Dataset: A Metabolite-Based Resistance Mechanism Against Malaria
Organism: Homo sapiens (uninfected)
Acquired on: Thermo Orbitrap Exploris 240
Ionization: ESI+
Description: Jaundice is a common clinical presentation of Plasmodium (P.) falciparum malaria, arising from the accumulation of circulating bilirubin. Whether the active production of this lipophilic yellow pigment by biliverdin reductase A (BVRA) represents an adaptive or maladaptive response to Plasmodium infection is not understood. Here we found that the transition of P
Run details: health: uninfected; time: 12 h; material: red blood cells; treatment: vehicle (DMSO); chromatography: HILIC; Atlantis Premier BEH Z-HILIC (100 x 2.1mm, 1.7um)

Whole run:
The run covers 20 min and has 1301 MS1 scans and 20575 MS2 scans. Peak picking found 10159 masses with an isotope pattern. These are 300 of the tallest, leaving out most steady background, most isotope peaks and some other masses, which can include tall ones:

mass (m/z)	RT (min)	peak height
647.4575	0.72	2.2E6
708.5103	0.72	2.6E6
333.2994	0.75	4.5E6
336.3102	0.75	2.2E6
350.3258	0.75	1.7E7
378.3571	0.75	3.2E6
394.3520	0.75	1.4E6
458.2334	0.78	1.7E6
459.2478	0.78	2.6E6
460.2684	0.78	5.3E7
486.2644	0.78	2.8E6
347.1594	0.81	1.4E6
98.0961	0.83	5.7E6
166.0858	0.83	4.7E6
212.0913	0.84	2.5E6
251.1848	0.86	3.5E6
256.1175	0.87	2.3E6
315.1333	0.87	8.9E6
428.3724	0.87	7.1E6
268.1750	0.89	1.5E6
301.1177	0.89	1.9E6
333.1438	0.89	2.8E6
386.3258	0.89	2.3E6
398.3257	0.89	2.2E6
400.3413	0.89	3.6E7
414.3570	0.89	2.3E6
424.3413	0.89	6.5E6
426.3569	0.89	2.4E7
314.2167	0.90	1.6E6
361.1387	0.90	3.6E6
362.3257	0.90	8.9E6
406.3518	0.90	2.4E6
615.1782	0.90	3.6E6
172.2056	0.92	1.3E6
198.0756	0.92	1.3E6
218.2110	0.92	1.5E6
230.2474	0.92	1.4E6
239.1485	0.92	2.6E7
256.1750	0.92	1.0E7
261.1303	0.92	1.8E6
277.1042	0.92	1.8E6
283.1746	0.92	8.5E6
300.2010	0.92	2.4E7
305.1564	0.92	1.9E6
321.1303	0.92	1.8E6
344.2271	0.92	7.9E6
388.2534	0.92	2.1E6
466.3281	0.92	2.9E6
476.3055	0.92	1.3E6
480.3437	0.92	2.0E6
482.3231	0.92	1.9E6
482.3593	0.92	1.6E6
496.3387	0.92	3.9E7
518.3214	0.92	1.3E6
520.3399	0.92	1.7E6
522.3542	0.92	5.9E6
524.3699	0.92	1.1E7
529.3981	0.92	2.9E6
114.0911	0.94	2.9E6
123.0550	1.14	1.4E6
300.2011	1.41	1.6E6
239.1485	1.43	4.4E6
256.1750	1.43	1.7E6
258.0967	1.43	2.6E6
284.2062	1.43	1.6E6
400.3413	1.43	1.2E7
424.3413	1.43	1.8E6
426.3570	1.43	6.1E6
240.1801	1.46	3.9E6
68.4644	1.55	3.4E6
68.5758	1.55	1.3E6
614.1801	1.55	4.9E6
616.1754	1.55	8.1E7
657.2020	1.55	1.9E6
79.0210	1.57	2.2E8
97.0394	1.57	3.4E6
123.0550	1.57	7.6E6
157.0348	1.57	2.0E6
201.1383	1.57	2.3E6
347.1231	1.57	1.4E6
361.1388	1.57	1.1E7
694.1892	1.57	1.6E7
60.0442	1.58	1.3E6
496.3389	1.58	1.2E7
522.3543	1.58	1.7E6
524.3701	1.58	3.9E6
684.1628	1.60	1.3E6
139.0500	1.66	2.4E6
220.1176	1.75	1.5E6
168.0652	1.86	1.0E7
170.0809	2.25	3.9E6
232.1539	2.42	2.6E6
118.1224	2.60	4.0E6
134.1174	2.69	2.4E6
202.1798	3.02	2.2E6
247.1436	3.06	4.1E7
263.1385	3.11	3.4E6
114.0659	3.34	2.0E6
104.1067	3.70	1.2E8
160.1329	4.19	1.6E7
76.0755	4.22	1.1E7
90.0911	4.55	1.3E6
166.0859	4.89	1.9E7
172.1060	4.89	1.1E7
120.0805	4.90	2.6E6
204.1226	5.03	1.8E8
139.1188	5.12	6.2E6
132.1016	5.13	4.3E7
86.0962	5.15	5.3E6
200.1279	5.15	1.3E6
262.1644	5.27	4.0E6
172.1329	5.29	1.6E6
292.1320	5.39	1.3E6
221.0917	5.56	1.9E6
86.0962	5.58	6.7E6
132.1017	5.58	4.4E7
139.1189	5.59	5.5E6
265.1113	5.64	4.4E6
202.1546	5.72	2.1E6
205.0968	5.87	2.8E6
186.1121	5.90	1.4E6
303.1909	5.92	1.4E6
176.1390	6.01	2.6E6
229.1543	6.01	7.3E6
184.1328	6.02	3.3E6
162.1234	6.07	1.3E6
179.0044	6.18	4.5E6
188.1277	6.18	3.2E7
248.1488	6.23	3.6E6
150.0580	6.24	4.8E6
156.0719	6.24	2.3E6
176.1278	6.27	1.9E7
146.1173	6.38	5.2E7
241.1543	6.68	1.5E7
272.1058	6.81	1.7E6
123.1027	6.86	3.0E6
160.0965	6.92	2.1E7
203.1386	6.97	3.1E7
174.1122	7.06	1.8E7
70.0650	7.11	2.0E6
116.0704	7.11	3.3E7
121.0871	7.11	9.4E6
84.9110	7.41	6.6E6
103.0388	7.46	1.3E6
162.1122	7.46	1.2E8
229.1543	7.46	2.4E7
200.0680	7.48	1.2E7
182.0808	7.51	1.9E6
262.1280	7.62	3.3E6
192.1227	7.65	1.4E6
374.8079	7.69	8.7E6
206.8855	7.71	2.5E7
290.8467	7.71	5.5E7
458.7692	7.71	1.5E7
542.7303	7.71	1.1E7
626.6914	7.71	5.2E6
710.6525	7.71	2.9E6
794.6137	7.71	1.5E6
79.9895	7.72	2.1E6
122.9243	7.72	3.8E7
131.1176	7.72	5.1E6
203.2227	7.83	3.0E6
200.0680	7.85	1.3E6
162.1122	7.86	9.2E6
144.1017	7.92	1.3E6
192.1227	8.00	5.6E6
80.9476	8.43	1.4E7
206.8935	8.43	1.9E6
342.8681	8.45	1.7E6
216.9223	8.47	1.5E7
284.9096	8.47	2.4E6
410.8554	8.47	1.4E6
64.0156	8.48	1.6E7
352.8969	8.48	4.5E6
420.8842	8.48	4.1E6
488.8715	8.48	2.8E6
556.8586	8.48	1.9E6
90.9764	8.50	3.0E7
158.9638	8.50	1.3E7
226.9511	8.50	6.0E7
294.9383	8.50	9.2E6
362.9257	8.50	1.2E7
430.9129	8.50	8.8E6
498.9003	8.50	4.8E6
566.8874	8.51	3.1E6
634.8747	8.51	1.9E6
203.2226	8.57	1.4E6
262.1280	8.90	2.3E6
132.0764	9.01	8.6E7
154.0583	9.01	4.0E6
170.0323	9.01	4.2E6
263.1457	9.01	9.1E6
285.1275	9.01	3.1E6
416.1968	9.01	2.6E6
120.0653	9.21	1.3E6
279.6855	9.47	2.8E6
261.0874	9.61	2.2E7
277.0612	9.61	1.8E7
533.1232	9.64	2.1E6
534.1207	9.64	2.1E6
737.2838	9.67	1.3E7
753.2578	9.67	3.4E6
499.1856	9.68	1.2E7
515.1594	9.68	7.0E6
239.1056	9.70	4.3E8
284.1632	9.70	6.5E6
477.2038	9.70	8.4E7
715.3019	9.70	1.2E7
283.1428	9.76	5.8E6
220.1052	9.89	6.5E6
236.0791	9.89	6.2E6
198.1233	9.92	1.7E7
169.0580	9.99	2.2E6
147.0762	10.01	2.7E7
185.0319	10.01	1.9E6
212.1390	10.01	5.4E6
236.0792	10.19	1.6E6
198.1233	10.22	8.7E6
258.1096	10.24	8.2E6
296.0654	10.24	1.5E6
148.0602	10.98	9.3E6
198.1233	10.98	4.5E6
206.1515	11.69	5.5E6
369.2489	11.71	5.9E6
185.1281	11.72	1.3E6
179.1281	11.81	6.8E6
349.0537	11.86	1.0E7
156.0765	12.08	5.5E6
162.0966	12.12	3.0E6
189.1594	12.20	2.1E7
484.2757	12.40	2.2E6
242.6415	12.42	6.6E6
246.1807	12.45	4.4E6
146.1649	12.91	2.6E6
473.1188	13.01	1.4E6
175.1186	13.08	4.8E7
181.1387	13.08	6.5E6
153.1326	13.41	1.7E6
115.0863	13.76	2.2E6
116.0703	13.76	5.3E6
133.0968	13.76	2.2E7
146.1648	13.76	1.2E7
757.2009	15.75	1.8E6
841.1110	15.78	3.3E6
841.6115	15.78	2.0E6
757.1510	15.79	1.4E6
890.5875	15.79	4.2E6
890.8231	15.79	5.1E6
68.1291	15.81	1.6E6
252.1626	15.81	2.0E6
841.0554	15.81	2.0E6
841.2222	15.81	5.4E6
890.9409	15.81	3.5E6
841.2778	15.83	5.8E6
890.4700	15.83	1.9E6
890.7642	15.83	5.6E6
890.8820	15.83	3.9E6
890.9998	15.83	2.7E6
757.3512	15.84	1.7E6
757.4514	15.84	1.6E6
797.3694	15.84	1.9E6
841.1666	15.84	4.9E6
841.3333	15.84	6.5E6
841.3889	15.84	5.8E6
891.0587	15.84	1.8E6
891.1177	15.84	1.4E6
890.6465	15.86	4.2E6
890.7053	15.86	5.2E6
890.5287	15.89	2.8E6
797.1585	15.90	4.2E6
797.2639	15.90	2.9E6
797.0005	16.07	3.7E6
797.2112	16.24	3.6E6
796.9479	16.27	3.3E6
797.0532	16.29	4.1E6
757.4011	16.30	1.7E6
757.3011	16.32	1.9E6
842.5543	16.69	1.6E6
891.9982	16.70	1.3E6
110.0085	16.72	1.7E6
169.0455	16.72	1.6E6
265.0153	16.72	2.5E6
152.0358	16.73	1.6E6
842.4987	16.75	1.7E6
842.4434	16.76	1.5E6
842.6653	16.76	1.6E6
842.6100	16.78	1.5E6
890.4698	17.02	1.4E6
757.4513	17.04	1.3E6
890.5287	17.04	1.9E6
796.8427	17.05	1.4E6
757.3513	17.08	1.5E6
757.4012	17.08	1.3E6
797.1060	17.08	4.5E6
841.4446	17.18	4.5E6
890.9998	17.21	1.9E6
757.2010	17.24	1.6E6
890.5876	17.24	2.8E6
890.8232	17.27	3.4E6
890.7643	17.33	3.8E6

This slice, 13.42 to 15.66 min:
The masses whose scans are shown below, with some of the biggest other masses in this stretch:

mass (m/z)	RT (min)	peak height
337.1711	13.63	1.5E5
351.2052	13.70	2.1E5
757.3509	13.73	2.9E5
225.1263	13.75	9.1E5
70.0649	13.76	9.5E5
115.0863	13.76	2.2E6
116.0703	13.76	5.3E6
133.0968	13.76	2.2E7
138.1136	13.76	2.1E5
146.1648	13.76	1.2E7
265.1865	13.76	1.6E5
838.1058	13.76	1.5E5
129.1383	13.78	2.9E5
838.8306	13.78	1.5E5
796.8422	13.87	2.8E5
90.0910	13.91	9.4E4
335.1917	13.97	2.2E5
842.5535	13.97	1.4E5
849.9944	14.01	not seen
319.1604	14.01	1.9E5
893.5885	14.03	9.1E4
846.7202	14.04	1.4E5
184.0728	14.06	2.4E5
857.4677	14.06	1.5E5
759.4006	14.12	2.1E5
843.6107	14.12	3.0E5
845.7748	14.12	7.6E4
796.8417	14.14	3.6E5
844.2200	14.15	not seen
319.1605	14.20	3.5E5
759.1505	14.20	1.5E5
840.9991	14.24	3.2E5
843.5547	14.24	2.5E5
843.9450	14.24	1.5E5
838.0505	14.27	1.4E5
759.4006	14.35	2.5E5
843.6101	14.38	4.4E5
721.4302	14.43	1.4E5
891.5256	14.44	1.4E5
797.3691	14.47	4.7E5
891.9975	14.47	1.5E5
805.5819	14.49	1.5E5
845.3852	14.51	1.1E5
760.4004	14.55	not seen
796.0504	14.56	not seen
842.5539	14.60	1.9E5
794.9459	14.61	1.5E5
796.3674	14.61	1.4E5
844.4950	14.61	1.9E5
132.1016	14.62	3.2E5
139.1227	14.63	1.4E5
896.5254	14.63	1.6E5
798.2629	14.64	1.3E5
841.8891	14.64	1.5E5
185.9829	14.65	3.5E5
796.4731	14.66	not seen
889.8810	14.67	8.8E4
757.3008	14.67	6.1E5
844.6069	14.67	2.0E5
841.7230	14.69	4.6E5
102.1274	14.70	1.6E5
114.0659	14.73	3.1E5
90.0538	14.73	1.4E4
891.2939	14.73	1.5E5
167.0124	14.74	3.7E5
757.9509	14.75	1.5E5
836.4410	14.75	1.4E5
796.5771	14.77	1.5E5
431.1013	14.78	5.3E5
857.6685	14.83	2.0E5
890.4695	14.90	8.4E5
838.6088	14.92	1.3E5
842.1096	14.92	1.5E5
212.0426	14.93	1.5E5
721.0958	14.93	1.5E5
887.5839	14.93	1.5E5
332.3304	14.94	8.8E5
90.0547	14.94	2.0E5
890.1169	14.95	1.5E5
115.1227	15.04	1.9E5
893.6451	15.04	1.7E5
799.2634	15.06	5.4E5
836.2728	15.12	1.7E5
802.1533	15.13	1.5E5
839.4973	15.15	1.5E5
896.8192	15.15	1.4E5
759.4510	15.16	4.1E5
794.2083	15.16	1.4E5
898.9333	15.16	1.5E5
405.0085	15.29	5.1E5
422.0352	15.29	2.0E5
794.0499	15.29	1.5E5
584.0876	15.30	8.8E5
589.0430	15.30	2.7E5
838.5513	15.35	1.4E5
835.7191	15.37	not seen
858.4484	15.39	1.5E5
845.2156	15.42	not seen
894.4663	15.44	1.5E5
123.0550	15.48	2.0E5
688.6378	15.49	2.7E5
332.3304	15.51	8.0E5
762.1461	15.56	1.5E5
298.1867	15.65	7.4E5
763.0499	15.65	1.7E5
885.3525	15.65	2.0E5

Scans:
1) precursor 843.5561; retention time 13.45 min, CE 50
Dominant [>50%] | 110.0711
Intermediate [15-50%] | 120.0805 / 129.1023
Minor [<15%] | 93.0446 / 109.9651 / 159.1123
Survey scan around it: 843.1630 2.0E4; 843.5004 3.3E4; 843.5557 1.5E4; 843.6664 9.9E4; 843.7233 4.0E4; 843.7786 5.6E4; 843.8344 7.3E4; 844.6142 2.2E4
Low-mass fragments fit 159.1123 C7H15N2O2+, 129.1023 C6H13N2O+, 120.0805 C8H10N+, 110.0711 C5H8N3+, 93.0446 C5H5N2+. The spectrum may be mixed.

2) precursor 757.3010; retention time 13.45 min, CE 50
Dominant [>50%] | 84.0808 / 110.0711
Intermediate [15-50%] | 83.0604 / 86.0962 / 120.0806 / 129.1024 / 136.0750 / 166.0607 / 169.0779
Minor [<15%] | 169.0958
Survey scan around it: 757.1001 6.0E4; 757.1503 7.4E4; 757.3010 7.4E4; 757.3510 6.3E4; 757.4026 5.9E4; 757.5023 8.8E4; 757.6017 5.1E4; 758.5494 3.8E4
Low-mass fragments fit 129.1024 C6H13N2O+, 110.0711 C5H8N3+, 86.0962 C5H12N+, 84.0808 C5H10N+, 83.0604 C4H7N2+. The spectrum may be mixed.

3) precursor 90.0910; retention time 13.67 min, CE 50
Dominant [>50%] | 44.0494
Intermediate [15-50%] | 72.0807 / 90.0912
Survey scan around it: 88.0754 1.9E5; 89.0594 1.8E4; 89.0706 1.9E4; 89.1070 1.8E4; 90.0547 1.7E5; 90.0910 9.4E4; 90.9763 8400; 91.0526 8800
Fragment formulas: 72.0807 C4H10N+, 44.0494 C2H6N+. Ion C4H12NO+, likely [M+H]+ of C4H11NO; structure open. Class: Organonitrogen compounds.
Candidates for C4H11NO [M+H]+, with the chance of each: Dimethylethanolamine, CN(C)CCO (40%) | 2-(ethylamino)ethanol, CCNCCO (12%) | 3-(methylamino)propan-1-ol, CNCCCO (4%) | something else (44%)

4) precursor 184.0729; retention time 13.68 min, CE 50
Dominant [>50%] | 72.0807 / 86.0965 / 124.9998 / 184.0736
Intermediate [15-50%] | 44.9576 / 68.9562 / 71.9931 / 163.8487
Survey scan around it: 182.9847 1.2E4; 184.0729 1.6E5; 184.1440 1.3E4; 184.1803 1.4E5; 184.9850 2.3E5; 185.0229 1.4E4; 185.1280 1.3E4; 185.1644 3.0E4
Fragment formulas: 124.9998 C2H6O4P+, 86.0965 C5H12N+, 72.0807 C4H10N+. Composition C5H15NO4P+; not identified further. Class: Organic phosphoric acids and derivatives.

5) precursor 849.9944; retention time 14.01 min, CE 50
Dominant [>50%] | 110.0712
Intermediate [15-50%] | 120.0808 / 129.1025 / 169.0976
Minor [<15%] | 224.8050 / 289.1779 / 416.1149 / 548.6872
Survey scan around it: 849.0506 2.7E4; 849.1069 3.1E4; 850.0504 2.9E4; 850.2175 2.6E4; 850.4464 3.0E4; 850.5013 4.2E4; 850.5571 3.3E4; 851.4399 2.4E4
Low-mass fragments fit 129.1025 C6H13N2O+, 120.0808 C8H10N+, 110.0712 C5H8N3+.

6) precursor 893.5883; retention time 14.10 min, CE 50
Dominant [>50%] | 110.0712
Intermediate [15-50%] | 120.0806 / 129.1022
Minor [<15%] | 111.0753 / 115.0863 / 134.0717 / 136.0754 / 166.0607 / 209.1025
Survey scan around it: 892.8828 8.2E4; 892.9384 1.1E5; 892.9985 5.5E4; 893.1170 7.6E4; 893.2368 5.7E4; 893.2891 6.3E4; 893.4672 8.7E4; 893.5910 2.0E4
Low-mass fragments fit 136.0754 C8H10NO+, 129.1022 C6H13N2O+, 120.0806 C8H10N+, 110.0712 C5H8N3+. The spectrum may be mixed.

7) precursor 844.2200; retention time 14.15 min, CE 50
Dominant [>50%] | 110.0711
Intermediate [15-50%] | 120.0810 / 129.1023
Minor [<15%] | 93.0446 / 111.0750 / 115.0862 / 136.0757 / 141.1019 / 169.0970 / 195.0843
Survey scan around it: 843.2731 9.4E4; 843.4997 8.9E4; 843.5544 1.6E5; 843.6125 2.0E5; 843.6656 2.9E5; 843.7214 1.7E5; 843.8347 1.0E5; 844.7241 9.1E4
Low-mass fragments fit 141.1019 C7H13N2O+, 129.1023 C6H13N2O+, 120.0810 C8H10N+, 110.0711 C5H8N3+, 93.0446 C5H5N2+.

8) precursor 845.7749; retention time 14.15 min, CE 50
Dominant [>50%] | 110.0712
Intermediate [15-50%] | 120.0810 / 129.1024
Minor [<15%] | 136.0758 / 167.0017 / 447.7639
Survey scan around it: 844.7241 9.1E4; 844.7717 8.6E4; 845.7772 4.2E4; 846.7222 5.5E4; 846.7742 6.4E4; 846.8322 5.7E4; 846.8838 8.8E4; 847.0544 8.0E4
Low-mass fragments fit 136.0758 C8H10NO+, 129.1024 C6H13N2O+, 120.0810 C8H10N+, 110.0712 C5H8N3+. The spectrum may be mixed.

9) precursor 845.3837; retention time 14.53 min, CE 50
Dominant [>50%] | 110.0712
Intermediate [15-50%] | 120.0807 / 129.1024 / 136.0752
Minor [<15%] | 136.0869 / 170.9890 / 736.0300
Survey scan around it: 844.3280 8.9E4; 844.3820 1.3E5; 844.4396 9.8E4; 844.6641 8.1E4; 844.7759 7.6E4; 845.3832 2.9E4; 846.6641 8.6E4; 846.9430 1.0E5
Low-mass fragments fit 136.0869 C7H10N3+, 136.0752 C8H10NO+, 129.1024 C6H13N2O+, 120.0807 C8H10N+, 110.0712 C5H8N3+. The spectrum may be mixed.

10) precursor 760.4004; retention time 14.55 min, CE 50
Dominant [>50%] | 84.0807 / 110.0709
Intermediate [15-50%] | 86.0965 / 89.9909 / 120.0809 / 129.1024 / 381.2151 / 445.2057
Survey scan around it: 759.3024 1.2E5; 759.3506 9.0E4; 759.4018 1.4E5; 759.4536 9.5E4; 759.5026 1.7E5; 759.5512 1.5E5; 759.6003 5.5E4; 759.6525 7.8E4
Low-mass fragments fit 129.1024 C6H13N2O+, 120.0809 C8H10N+, 110.0709 C5H8N3+, 86.0965 C5H12N+, 84.0807 C5H10N+.

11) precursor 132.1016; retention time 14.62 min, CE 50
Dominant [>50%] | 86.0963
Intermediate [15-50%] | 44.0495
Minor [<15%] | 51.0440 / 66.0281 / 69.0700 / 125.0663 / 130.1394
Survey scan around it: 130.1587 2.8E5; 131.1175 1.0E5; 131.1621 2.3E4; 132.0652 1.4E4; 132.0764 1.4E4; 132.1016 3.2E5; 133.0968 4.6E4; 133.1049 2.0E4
Precursor loses CH2O2 to 86.0963. Assigned product ions: 86.0963 C5H12N+, 69.0700 C5H9+, 44.0495 C2H6N+. Likely Leucine, CC(C)CC(N)C(=O)O or a close isomer (C6H13NO2, [M+H]+). Class: Carboxylic acids and derivatives.

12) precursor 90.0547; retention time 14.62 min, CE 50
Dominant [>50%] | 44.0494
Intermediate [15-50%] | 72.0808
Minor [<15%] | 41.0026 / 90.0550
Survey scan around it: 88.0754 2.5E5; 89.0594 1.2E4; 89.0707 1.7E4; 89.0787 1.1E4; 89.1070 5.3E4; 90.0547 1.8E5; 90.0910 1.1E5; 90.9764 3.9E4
Precursor loses CH2O2 to 44.0494. Assigned ions: 44.0494 C2H6N+, 41.0026 C2HO+. Ion C3H8NO2+, likely [M+H]+ of C3H7NO2; structure open.
Candidates for C3H7NO2 [M+H]+, with the chance of each: Alanine, CC(N)C(=O)O (14%) | something else (86%)

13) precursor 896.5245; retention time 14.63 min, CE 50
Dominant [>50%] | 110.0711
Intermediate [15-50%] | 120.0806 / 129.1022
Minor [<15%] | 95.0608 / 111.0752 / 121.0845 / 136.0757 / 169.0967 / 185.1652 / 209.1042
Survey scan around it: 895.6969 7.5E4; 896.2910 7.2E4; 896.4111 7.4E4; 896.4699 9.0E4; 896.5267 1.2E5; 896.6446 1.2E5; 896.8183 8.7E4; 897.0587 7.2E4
Low-mass fragments fit 169.0967 C8H13N2O2+, 136.0757 C8H10NO+, 129.1022 C6H13N2O+, 120.0806 C8H10N+, 110.0711 C5H8N3+. The spectrum may be mixed.

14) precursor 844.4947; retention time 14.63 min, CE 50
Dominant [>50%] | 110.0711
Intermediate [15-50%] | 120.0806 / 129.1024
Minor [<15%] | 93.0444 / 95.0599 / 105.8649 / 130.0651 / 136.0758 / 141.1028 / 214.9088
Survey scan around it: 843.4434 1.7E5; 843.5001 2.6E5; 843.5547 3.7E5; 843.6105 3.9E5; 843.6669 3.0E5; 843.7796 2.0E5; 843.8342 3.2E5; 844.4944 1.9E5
Low-mass fragments fit 136.0758 C8H10NO+, 129.1024 C6H13N2O+, 120.0806 C8H10N+, 110.0711 C5H8N3+, 93.0444 C5H5N2+. The spectrum may be mixed.

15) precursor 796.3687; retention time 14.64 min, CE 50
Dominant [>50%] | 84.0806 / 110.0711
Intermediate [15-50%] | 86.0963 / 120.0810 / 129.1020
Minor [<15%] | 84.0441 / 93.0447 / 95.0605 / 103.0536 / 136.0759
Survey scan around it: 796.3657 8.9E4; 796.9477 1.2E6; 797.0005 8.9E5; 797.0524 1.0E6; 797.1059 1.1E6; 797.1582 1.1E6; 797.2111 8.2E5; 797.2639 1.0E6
Low-mass fragments fit 129.1020 C6H13N2O+, 120.0810 C8H10N+, 110.0711 C5H8N3+, 86.0963 C5H12N+, 84.0806 C5H10N+. The spectrum may be mixed.

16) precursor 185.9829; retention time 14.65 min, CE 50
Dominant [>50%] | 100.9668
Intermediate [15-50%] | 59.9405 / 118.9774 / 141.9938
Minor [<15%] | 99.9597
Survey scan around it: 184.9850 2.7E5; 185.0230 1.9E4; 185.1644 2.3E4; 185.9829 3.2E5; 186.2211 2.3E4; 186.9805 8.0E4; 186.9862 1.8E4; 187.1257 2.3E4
Reads as inorganic or metal-containing ion.

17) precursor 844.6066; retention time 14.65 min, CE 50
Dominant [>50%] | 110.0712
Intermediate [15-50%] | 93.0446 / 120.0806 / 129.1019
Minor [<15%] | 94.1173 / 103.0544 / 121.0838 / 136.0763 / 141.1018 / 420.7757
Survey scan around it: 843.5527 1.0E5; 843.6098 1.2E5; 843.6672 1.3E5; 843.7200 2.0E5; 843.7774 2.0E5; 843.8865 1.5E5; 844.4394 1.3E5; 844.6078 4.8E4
Low-mass fragments fit 129.1019 C6H13N2O+, 120.0806 C8H10N+, 110.0712 C5H8N3+, 103.0544 C8H7+, 93.0446 C5H5N2+. The spectrum may be mixed.

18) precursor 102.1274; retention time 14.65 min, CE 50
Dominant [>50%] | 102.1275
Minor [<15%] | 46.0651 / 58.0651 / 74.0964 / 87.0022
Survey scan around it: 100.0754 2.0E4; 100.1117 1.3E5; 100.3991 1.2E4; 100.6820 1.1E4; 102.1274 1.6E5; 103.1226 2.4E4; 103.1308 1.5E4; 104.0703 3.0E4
Precursor loses C2H4 to 74.0964, C4H8 to 46.0651. Fragment formulas: 74.0964 C4H12N+, 58.0651 C3H8N+, 46.0651 C2H8N+. [M+H]+ of C6H15N, probably Triethylamine, CCN(CC)CC. Class: Organonitrogen compounds.
Candidates for C6H15N [M+H]+, with the chance of each: Triethylamine, CCN(CC)CC (70%) | something else (30%)

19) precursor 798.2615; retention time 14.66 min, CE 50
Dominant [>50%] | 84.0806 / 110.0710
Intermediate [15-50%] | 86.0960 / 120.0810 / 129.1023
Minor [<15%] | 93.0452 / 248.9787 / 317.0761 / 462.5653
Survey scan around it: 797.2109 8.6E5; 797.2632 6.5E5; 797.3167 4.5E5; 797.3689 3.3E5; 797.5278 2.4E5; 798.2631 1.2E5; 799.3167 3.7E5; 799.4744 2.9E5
Low-mass fragments fit 129.1023 C6H13N2O+, 120.0810 C8H10N+, 110.0710 C5H8N3+, 86.0960 C5H12N+, 84.0806 C5H10N+. The spectrum may be mixed.

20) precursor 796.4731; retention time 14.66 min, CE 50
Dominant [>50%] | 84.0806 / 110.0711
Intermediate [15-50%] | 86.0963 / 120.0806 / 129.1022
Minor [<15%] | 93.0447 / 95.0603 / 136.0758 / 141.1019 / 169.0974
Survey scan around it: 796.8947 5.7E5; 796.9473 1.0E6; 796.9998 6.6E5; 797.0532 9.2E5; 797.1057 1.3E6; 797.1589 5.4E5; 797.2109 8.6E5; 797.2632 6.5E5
Low-mass fragments fit 129.1022 C6H13N2O+, 120.0806 C8H10N+, 110.0711 C5H8N3+, 86.0963 C5H12N+, 84.0806 C5H10N+.

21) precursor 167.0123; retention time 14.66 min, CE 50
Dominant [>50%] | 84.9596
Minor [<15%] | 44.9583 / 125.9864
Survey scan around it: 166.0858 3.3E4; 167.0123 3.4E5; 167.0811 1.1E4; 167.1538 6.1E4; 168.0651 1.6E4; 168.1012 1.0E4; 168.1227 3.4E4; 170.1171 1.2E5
Probably not a sample metabolite as such: calcium adduct ion, CaC5H7N2O2+. This scan alone may not settle the call.

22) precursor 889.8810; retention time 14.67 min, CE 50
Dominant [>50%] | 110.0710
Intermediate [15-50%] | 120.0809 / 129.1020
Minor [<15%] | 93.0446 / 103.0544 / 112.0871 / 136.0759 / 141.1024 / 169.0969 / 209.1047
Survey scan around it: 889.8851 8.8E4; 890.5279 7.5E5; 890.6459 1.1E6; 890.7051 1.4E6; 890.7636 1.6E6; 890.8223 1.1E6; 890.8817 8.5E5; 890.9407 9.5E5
Low-mass fragments fit 141.1024 C7H13N2O+, 129.1020 C6H13N2O+, 120.0809 C8H10N+, 110.0710 C5H8N3+, 93.0446 C5H5N2+. The spectrum may be mixed.

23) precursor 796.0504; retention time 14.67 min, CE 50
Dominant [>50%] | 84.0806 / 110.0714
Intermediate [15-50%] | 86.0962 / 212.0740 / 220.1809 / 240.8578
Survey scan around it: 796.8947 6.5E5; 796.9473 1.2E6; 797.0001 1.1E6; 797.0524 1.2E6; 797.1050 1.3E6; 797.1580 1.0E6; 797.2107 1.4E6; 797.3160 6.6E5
Low-mass fragments fit 110.0714 C5H8N3+, 86.0962 C5H12N+, 84.0806 C5H10N+.

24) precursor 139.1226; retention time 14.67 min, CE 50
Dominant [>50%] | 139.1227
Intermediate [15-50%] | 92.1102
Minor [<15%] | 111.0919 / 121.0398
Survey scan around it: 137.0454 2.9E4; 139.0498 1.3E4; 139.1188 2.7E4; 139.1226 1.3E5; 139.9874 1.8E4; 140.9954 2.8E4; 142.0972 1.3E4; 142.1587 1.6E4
Precursor loses C2H4 to 111.0919. Composition C8H15N2+; not identified further. This scan alone may not settle the call.

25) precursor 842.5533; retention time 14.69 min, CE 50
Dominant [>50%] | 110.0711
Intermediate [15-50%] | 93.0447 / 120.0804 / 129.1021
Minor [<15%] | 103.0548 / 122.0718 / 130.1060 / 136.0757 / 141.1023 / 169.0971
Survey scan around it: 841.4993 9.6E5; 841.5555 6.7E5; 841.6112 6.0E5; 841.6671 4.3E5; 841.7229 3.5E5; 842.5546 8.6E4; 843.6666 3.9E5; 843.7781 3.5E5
Low-mass fragments fit 141.1023 C7H13N2O+, 129.1021 C6H13N2O+, 120.0804 C8H10N+, 110.0711 C5H8N3+, 93.0447 C5H5N2+. The spectrum may be mixed.

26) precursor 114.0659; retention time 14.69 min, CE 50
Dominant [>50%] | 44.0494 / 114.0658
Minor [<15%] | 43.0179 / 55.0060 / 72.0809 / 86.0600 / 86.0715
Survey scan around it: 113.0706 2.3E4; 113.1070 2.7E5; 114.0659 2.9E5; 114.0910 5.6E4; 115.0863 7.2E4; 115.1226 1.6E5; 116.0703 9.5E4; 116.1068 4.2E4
Peaks explained: 86.0715 C3H8N3+, 44.0494 C2H6N+, 43.0179 C2H3O+. [M+H]+ of C4H7N3O, probably Creatinine, CN1CC(=O)NC1=N. Class: Carboxylic acids and derivatives.
Candidates for C4H7N3O [M+H]+, with the chance of each: Creatinine, CN1CC(=O)NC1=N (87%) | something else (13%)

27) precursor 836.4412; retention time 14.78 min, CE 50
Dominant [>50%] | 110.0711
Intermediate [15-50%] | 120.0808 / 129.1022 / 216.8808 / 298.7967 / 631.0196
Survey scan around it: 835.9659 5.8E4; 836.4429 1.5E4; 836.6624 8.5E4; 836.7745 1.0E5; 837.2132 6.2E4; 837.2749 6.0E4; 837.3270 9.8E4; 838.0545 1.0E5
Low-mass fragments fit 129.1022 C6H13N2O+, 120.0808 C8H10N+, 110.0711 C5H8N3+. The spectrum may be mixed.

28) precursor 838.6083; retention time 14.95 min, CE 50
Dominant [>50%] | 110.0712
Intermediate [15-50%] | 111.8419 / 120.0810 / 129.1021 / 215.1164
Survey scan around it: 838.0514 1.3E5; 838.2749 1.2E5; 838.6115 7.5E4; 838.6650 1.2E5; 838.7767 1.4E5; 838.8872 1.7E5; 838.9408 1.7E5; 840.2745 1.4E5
Low-mass fragments fit 129.1021 C6H13N2O+, 120.0810 C8H10N+, 110.0712 C5H8N3+. The spectrum may be mixed.

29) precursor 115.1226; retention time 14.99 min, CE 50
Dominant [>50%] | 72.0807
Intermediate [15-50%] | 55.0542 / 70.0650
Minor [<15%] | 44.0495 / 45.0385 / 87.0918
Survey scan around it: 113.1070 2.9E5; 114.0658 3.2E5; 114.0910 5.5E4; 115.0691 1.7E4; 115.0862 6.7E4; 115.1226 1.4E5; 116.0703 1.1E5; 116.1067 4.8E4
Assigned ions: 72.0807 C4H10N+, 70.0650 C4H8N+, 55.0542 C4H7+. Ion C6H15N2+, likely [M+H]+ of C6H14N2; structure open.
Candidates for C6H14N2 [M+H]+, with the chance of each: 2,4,5-trimethylimidazolidine, CC1NC(C)C(C)N1 (5%) | 2-methyl-1,3-diazepane, CC1NCCCCN1 (4%) | N'-ethenylbutane-1,4-diamine, C=CNCCCCN (4%) | 2-(aziridin-1-yl)-2-methylpropan-1-amine, CC(C)(CN)N1CC1 (3%) | something else (84%)

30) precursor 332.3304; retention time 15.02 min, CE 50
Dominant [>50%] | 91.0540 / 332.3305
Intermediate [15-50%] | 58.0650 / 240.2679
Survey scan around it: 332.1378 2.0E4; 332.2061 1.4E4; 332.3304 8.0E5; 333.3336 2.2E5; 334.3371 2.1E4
Fragment formulas: 240.2679 C16H34N+, 91.0540 C7H7+, 58.0650 C3H8N+. Benzyl-dimethyl-tetradecylammonium, CCCCCCCCCCCCCC[N+](C)(C)Cc1ccccc1 or a close isomer (C23H42N, [M]+). Class: Benzene and substituted derivatives.

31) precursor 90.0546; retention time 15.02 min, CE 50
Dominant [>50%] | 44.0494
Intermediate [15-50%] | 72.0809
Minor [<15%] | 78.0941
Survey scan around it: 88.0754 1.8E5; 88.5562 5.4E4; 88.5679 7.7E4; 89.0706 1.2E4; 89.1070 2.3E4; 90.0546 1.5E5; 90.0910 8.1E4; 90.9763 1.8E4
Composition C3H8NO2+; not identified further.

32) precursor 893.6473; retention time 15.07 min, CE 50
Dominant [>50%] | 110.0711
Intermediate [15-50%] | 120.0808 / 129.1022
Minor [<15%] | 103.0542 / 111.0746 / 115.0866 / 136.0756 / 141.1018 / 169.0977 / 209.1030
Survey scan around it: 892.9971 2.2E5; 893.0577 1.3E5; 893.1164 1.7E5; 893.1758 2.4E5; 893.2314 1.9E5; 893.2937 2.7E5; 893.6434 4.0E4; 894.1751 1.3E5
Low-mass fragments fit 141.1018 C7H13N2O+, 136.0756 C8H10NO+, 129.1022 C6H13N2O+, 120.0808 C8H10N+, 110.0711 C5H8N3+. The spectrum may be mixed.

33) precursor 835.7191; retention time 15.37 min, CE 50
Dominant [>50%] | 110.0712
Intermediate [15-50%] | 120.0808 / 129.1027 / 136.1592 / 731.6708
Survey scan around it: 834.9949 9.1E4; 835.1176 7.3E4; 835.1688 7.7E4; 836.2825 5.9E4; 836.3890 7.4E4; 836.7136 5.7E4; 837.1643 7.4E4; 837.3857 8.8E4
Low-mass fragments fit 120.0808 C8H10N+, 110.0712 C5H8N3+.

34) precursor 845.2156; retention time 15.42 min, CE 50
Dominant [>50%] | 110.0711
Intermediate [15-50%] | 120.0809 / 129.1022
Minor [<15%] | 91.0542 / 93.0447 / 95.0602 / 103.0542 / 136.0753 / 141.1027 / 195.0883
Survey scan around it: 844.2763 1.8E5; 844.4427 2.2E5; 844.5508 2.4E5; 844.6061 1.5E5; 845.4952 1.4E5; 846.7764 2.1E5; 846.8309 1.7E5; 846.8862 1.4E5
Low-mass fragments fit 136.0753 C8H10NO+, 129.1022 C6H13N2O+, 120.0809 C8H10N+, 110.0711 C5H8N3+, 93.0447 C5H5N2+.

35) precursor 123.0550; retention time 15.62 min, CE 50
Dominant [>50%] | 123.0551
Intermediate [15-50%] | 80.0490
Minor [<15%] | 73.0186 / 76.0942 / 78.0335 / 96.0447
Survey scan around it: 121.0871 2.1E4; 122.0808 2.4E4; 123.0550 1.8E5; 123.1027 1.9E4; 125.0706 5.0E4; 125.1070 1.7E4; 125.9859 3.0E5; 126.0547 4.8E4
Peaks explained: 96.0447 C5H6NO+, 80.0490 C5H6N+, 78.0335 C5H4N+. Ion C6H7N2O+, likely [M+H]+ of C6H6N2O; structure open.
Candidates for C6H6N2O [M+H]+, with the chance of each: Nicotinamide, NC(=O)c1cccnc1 (49%) | Isonicotinamide, NC(=O)c1ccncc1 (16%) | something else (35%)

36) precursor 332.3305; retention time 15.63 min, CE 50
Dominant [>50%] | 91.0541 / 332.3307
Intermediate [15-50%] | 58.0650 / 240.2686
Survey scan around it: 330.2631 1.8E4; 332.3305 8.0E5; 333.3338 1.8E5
Peaks explained: 91.0541 C7H7+, 58.0650 C3H8N+. Composition C23H42N+; not identified further. Class: Benzene and substituted derivatives.

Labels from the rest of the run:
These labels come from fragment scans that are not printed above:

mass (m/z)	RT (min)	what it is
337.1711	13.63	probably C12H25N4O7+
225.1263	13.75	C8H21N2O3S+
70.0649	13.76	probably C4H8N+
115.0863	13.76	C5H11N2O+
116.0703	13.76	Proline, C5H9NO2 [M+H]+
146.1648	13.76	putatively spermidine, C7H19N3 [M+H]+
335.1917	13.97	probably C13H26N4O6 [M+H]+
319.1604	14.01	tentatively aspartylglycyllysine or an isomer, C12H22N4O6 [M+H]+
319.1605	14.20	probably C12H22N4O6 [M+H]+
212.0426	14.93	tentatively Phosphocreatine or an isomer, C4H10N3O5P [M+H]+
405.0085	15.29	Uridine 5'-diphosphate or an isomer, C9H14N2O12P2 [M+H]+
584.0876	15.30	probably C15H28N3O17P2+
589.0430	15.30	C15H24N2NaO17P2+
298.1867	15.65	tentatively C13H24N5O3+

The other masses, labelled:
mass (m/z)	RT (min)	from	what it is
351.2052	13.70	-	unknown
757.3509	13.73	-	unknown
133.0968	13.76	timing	probably [M+NH4]+ of the molecule that gives 116.0703 (Proline)
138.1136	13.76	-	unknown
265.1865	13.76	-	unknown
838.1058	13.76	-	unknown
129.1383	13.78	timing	probably [M+H-NH3]+ of the molecule that gives 146.1648 (putatively spermidine)
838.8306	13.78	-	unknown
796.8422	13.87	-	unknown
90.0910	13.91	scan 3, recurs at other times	probably C4H11NO [M+H]+ (perhaps background, or a peak's tail)
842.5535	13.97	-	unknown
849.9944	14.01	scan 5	unknown
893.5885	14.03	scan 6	unknown
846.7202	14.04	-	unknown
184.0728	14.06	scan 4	C5H15NO4P+
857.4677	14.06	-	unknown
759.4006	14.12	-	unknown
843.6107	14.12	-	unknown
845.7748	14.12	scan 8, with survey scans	probably an isotope peak of 843.7777
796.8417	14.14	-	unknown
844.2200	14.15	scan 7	unknown
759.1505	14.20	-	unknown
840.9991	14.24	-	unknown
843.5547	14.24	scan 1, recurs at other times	unknown (perhaps background, or a peak's tail)
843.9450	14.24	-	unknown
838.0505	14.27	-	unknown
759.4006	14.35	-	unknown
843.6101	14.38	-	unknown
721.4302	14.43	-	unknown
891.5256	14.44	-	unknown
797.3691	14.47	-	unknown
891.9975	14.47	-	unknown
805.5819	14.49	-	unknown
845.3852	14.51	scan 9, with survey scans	probably an isotope peak of 844.3843
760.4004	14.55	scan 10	unknown
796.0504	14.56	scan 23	unknown
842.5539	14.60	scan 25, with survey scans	probably an isotope peak of 840.5546
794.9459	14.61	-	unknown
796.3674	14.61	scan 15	unknown
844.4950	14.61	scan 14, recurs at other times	unknown (perhaps background, or a peak's tail)
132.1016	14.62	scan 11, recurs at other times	likely Leucine or an isomer, C6H13NO2 [M+H]+ (perhaps background, or a peak's tail)
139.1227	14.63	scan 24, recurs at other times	probably C8H15N2+ (perhaps background, or a peak's tail)
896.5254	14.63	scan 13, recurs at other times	unknown (perhaps background, or a peak's tail)
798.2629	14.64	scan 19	unknown
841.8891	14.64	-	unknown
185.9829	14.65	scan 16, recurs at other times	probably an inorganic or metal-containing ion (perhaps background, or a peak's tail)
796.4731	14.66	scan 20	unknown
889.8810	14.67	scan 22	unknown
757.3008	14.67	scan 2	unknown
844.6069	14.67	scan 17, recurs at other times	unknown (perhaps background, or a peak's tail)
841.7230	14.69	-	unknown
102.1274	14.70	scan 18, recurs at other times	likely Triethylamine, C6H15N [M+H]+, usually a lab contaminant (perhaps background, or a peak's tail)
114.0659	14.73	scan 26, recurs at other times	likely Creatinine, C4H7N3O [M+H]+ (perhaps background, or a peak's tail)
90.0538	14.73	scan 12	probably C3H7NO2 [M+H]+
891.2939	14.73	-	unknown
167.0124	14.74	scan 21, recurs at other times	probably a calcium adduct ion (perhaps background, or a peak's tail)
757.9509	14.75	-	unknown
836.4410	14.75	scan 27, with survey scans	probably an isotope peak of 836.1064
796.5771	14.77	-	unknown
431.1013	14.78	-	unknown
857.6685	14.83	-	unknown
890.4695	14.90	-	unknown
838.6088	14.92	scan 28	unknown
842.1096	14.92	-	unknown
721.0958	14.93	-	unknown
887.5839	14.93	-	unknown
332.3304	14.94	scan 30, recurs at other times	Benzyl-dimethyl-tetradecylammonium or an isomer, C23H42N [M]+, usually a lab contaminant (perhaps background, or a peak's tail)
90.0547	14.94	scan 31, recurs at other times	C3H8NO2+ (perhaps background, or a peak's tail)
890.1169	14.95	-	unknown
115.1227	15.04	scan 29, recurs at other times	probably C6H14N2 [M+H]+ (perhaps background, or a peak's tail)
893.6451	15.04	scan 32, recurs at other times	unknown (perhaps background, or a peak's tail)
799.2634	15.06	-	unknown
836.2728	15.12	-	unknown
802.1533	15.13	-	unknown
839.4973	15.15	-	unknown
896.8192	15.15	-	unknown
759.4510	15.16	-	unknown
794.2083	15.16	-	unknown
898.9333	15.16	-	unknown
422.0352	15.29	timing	probably [M+NH4]+ of the molecule that gives 405.0085 (Uridine 5'-diphosphate or an isomer)
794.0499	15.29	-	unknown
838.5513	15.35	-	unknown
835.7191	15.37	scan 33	unknown
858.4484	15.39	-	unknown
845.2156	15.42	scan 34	unknown
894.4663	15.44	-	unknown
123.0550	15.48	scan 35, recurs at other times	probably C6H6N2O [M+H]+ (perhaps background, or a peak's tail)
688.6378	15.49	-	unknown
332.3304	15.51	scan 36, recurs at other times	C23H42N+ (perhaps background, or a peak's tail)
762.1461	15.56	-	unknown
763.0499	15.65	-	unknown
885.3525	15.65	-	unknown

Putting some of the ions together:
- At 13.76 min, 2 masses probably come from one molecule, putatively spermidine (C7H19N3): 146.1648 [M+H]+ and 129.1383 [M+H-NH3]+.
- At 13.76 min, 2 masses probably come from one molecule, Proline (C5H9NO2): 116.0703 [M+H]+ and 133.0968 [M+NH4]+.
- At 15.29 min, 2 masses probably come from one molecule, Uridine 5'-diphosphate or an isomer (C9H14N2O12P2): 405.0085 [M+H]+ and 422.0352 [M+NH4]+.